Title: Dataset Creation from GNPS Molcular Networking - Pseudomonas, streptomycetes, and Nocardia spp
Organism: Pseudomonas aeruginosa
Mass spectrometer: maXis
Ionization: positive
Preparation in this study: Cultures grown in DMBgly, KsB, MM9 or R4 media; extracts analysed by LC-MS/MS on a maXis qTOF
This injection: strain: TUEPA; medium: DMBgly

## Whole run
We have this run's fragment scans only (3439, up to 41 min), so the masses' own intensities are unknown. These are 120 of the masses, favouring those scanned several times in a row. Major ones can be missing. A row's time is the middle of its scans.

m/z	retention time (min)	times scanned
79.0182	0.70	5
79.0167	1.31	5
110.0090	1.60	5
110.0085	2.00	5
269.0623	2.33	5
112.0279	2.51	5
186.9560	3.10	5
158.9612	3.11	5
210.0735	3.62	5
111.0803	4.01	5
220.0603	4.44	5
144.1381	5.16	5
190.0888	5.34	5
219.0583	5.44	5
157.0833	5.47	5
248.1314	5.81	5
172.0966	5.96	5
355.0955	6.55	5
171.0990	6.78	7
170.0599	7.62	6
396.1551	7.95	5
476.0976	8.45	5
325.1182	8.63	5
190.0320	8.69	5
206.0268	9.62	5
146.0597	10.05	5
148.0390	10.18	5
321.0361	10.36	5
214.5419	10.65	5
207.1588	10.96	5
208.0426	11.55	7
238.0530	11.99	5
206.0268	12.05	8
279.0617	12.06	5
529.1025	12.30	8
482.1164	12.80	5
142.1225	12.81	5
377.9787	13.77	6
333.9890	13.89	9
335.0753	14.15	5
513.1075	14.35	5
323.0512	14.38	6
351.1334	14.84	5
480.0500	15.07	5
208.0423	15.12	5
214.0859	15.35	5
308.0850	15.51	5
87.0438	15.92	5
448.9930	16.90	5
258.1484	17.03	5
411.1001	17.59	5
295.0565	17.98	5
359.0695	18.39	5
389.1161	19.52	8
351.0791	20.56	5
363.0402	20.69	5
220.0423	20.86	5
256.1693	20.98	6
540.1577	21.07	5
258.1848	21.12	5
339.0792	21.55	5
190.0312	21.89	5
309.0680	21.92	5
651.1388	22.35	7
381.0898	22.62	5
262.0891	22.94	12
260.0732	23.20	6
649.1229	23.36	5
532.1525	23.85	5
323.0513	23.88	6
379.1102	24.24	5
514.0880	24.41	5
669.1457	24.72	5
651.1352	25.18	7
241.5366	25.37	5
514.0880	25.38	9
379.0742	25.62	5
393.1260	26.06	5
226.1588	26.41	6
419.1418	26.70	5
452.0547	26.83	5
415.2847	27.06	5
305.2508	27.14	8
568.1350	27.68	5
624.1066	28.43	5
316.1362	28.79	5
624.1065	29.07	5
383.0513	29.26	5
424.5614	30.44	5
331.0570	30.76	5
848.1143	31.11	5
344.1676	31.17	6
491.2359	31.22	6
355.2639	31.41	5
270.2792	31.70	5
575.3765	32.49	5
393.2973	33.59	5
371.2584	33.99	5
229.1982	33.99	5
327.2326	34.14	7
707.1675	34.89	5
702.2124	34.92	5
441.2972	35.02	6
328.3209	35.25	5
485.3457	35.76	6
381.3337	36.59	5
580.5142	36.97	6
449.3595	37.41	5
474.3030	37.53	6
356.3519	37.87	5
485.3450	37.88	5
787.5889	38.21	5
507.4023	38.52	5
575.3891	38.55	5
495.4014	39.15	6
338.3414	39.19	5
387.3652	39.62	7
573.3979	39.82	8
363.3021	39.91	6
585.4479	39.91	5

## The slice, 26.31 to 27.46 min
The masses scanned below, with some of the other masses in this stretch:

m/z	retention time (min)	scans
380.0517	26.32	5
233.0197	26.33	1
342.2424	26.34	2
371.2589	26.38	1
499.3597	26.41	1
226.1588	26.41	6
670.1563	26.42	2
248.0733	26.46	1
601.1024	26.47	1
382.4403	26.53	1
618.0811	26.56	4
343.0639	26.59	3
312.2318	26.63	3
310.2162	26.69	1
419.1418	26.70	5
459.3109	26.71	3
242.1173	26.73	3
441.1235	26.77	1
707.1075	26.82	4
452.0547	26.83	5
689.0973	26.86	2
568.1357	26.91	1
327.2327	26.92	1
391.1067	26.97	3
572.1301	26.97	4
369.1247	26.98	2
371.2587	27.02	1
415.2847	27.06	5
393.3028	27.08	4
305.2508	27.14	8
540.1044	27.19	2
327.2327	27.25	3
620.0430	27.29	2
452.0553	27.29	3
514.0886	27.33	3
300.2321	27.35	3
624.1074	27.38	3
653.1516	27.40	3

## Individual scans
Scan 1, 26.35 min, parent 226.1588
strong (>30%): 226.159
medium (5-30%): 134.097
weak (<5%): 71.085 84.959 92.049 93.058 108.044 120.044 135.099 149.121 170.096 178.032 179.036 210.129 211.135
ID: The ion is C16H20N+. (p = 1.00). Likely class: Benzene and substituted derivatives.
Assigned peaks: 226.159 = C16H20N+ (precursor); 211.135 = C15H17N+•; 170.096 = C12H12N+ (loss of C4H8); 149.121 = C10H15N+•; 134.097 = C9H12N+ (loss of C7H8); 92.049 = C6H6N+ (loss of C10H14); 71.085 = C5H11+ (loss of C11H9N)

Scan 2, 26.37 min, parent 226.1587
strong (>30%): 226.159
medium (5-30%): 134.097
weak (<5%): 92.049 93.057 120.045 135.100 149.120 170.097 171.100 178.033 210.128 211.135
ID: The ion is C16H20N+. (p = 1.00). Likely class: Benzene and substituted derivatives.
Assigned peaks: 226.159 = C16H20N+ (precursor); 211.135 = C15H17N+•; 210.128 = C15H16N+ (loss of CH4); 170.097 = C12H12N+ (loss of C4H8); 149.120 = C10H15N+•; 134.097 = C9H12N+ (loss of C7H8); 93.057 = C6H7N+•; 92.049 = C6H6N+ (loss of C10H14)

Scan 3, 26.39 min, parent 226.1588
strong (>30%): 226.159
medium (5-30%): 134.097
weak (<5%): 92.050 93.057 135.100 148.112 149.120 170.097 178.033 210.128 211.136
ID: The ion is C16H20N+. (p = 1.00). Likely class: Benzene and substituted derivatives.
Assigned peaks: 226.159 = C16H20N+ (precursor); 211.136 = C15H17N+•; 210.128 = C15H16N+ (loss of CH4); 170.097 = C12H12N+ (loss of C4H8); 149.120 = C10H15N+•; 148.112 = C10H14N+ (loss of C6H6); 134.097 = C9H12N+ (loss of C7H8); 92.050 = C6H6N+ (loss of C10H14)

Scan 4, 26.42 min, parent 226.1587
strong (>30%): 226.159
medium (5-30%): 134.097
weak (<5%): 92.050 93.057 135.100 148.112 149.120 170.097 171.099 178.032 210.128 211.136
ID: The ion is C16H20N+. (p = 1.00). Likely class: Benzene and substituted derivatives.
Assigned peaks: 226.159 = C16H20N+ (precursor); 210.128 = C15H16N+ (loss of CH4); 170.097 = C12H12N+ (loss of C4H8); 149.120 = C10H15N+•; 148.112 = C10H14N+ (loss of C6H6); 134.097 = C9H12N+ (loss of C7H8); 93.057 = C6H7N+•; 92.050 = C6H6N+ (loss of C10H14)

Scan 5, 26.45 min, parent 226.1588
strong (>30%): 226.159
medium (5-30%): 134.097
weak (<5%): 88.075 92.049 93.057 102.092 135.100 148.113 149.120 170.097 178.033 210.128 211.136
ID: The ion is C16H20N+. (p = 1.00). Likely class: Benzene and substituted derivatives.
Assigned peaks: 226.159 = C16H20N+ (precursor); 211.136 = C15H17N+•; 210.128 = C15H16N+ (loss of CH4); 170.097 = C12H12N+ (loss of C4H8); 149.120 = C10H15N+•; 148.113 = C10H14N+ (loss of C6H6); 134.097 = C9H12N+ (loss of C7H8); 92.049 = C6H6N+ (loss of C10H14)

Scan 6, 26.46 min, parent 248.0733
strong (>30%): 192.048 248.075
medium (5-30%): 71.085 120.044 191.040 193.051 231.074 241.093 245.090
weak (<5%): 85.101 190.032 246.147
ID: Likely formula C13H13NO2S ([M+H]+, ion C13H14NO2S+). (p = 0.82).
Assigned peaks: 248.075 = C13H14NO2S+ (precursor); 192.048 = C10H10NOS+ (loss of C3H4O); 191.040 = C10H9NOS+•; 120.044 = C7H6NO+ (loss of C6H8OS)

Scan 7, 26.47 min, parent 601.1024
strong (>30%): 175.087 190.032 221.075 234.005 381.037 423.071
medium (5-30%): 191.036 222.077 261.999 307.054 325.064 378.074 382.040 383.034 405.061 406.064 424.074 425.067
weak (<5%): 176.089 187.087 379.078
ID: Formula: undetermined. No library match.

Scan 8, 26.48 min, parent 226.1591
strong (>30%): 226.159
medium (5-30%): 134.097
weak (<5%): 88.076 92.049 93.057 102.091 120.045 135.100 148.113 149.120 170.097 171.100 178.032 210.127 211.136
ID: The ion is C16H20N+. (p = 1.00). Likely class: Benzene and substituted derivatives.
Assigned peaks: 226.159 = C16H20N+ (precursor); 211.136 = C15H17N+•; 210.127 = C15H16N+ (loss of CH4); 170.097 = C12H12N+ (loss of C4H8); 149.120 = C10H15N+•; 148.113 = C10H14N+ (loss of C6H6); 134.097 = C9H12N+ (loss of C7H8); 92.049 = C6H6N+ (loss of C10H14)

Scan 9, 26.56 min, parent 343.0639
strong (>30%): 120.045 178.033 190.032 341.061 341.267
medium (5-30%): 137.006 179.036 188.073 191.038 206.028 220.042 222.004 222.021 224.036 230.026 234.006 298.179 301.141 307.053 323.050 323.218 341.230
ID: Formula: undetermined. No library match.

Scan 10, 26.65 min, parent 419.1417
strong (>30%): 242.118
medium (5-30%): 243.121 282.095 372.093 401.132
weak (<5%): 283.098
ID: Likely formula C24H22N2O3S ([M+H]+, ion C24H23N2O3S+). (p = 0.93).
Assigned peaks: 401.132 = C24H21N2O2S+ (loss of H2O); 282.095 = C17H16NOS+ (loss of C7H7NO2); 242.118 = C15H16NO2+ (loss of C9H7NOS)

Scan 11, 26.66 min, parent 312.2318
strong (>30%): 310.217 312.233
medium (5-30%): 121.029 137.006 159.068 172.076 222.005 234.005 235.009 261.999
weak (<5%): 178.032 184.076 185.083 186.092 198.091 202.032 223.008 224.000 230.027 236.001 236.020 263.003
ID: Likely formula C21H29NO ([M+H]+, ion C21H30NO+).

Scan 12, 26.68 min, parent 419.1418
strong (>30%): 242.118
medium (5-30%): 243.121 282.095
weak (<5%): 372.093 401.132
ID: Likely formula C24H22N2O3S ([M+H]+, ion C24H23N2O3S+). (p = 0.93).
Assigned peaks: 401.132 = C24H21N2O2S+ (loss of H2O); 282.095 = C17H16NOS+ (loss of C7H7NO2); 242.118 = C15H16NO2+ (loss of C9H7NOS)

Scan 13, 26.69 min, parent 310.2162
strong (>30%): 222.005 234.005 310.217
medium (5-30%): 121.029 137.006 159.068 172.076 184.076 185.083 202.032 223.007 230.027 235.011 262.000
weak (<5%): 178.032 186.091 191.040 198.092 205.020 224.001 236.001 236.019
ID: Ion formula probably C21H28NO+. The call may need more than this one scan. Some main peaks are unassigned, so the spectrum may be mixed.

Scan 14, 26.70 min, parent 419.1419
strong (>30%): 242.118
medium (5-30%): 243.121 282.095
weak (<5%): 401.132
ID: Likely formula C24H22N2O3S ([M+H]+, ion C24H23N2O3S+). (p = 0.93).
Assigned peaks: 401.132 = C24H21N2O2S+ (loss of H2O); 282.095 = C17H16NOS+ (loss of C7H7NO2); 242.118 = C15H16NO2+ (loss of C9H7NOS)

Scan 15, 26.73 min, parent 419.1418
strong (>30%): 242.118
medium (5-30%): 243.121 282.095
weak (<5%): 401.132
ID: Likely formula C24H22N2O3S ([M+H]+, ion C24H23N2O3S+). (p = 0.93).
Assigned peaks: 401.132 = C24H21N2O2S+ (loss of H2O); 282.095 = C17H16NOS+ (loss of C7H7NO2); 242.118 = C15H16NO2+ (loss of C9H7NOS)

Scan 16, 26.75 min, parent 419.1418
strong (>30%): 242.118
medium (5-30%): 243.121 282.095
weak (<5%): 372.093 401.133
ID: Likely formula C24H22N2O3S ([M+H]+, ion C24H23N2O3S+). (p = 0.93).
Assigned peaks: 401.133 = C24H21N2O2S+ (loss of H2O); 282.095 = C17H16NOS+ (loss of C7H7NO2); 242.118 = C15H16NO2+ (loss of C9H7NOS)

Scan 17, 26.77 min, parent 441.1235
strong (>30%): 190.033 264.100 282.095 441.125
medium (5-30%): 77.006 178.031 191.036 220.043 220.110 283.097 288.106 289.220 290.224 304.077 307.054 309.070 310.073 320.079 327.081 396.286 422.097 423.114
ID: Appears at about the same time as scan 10, and the two masses fit one molecule, C24H22N2O3S, as [M+H]+ there and [M+Na]+ here. That would make the ion C24H22N2NaO3S+.
Assigned peaks: 441.125 = C24H22N2NaO3S+ (precursor); 423.114 = C24H20N2NaO2S+ (loss of H2O); 307.054 = C17H11N2O2S+ (loss of C7H11NaO); 288.106 = C16H18NO2S+ (loss of C8H4NNaO); 282.095 = C17H16NOS+ (loss of C7H6NNaO2); 264.100 = C15H15NNaO2+ (loss of C9H7NOS); 220.110 = C14H15NNa+; 220.043 = C11H10NO2S+; 178.031 = C7H9NNaOS+; 77.006 = C2H5OS+

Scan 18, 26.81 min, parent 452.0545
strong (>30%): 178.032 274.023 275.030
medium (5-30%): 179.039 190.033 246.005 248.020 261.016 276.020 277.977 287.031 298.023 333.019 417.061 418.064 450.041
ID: Ranked ion formulas (unconfirmed): C16H19N3NaO7S2+, score 0.18. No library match.

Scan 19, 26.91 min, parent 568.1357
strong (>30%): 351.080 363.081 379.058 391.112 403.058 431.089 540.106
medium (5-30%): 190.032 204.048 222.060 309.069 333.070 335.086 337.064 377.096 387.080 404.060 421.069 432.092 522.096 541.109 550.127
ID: Precursor loses H2O to 550.127, C2H4 to 540.106, C2H6O to 522.096. Ranked ion formulas (unconfirmed): C21H31ClN3O11S+, score 0.18. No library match.

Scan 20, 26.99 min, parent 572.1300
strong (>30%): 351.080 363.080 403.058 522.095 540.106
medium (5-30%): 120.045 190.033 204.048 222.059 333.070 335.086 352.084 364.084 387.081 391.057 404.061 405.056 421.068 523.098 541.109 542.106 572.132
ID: Precursor loses CH4O to 540.106. Ranked ion formulas (unconfirmed): C24H27N3NaO10S+, score 0.33. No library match.

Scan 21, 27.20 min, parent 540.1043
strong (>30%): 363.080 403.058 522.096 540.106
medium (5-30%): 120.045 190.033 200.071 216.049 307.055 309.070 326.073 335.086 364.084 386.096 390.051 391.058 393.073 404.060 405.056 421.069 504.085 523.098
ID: Precursor loses H2O to 522.096, 2 H2O to 504.085. Formula: undetermined. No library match.

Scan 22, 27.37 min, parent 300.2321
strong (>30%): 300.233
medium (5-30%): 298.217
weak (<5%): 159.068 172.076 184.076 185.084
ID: The ion is C20H30NO+.

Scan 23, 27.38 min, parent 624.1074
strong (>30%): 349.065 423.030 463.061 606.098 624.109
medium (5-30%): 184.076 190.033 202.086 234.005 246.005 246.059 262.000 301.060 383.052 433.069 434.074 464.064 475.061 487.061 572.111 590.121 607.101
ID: Precursor loses H2O to 606.098, H2S to 590.121. Formula: undetermined. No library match.

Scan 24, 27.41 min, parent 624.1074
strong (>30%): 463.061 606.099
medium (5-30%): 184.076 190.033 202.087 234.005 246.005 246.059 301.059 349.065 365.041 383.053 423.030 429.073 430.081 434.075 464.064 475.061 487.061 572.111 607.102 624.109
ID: Level 4: C27H16F3N7O8 | [M+H]+.
Assigned peaks: 624.109 = C27H17F3N7O8+ (precursor); 606.099 = C27H15F3N7O7+ (loss of H2O); 246.005 = C8H5FNO7+

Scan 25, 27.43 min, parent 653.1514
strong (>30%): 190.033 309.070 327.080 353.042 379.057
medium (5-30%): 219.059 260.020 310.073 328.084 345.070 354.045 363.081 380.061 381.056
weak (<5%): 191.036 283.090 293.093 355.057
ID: Ion formula probably C34H29N4O6S2+. (p = 0.61).
Assigned peaks: 219.059 = C11H11N2OS+

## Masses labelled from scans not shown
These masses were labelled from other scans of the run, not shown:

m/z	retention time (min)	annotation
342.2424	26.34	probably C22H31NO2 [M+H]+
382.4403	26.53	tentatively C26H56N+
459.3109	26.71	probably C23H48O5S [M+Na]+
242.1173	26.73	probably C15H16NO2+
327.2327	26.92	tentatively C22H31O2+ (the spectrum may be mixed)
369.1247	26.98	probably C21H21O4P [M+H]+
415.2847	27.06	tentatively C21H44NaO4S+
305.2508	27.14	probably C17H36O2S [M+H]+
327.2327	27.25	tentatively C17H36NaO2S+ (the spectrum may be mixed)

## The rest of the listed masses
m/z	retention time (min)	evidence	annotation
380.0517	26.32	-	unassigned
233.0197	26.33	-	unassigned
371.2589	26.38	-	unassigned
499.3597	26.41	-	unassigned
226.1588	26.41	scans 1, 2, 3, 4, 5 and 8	C16H20N+
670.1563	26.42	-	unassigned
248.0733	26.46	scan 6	probably C13H13NO2S [M+H]+
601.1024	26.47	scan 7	unassigned
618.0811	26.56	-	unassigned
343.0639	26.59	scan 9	unassigned
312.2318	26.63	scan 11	probably C21H29NO [M+H]+
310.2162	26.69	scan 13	tentatively C21H28NO+ (the spectrum may be mixed)
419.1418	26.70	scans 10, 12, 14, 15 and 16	probably C24H22N2O3S [M+H]+
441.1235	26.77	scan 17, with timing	probably [M+Na]+ of the molecule that gives 419.1418 (C24H22N2O3S)
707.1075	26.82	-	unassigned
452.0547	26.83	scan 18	unassigned
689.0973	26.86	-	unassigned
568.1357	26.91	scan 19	unassigned
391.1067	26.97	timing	probably [M+Na]+ of the molecule that gives 369.1247 (C21H21O4P)
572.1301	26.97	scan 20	unassigned
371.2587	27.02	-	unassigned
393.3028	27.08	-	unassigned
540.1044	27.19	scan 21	unassigned
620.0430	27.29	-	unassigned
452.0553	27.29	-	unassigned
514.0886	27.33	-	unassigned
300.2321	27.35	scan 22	probably C20H30NO+
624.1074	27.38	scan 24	probably C27H16F3N7O8 [M+H]+
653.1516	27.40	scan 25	tentatively C34H29N4O6S2+

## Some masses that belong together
- At 26.70 min, 2 masses probably come from one molecule, C24H22N2O3S: 419.1418 [M+H]+ and 441.1235 [M+Na]+.
- At 26.98 min, 2 masses probably come from one molecule, C21H21O4P: 369.1247 [M+H]+ and 391.1067 [M+Na]+.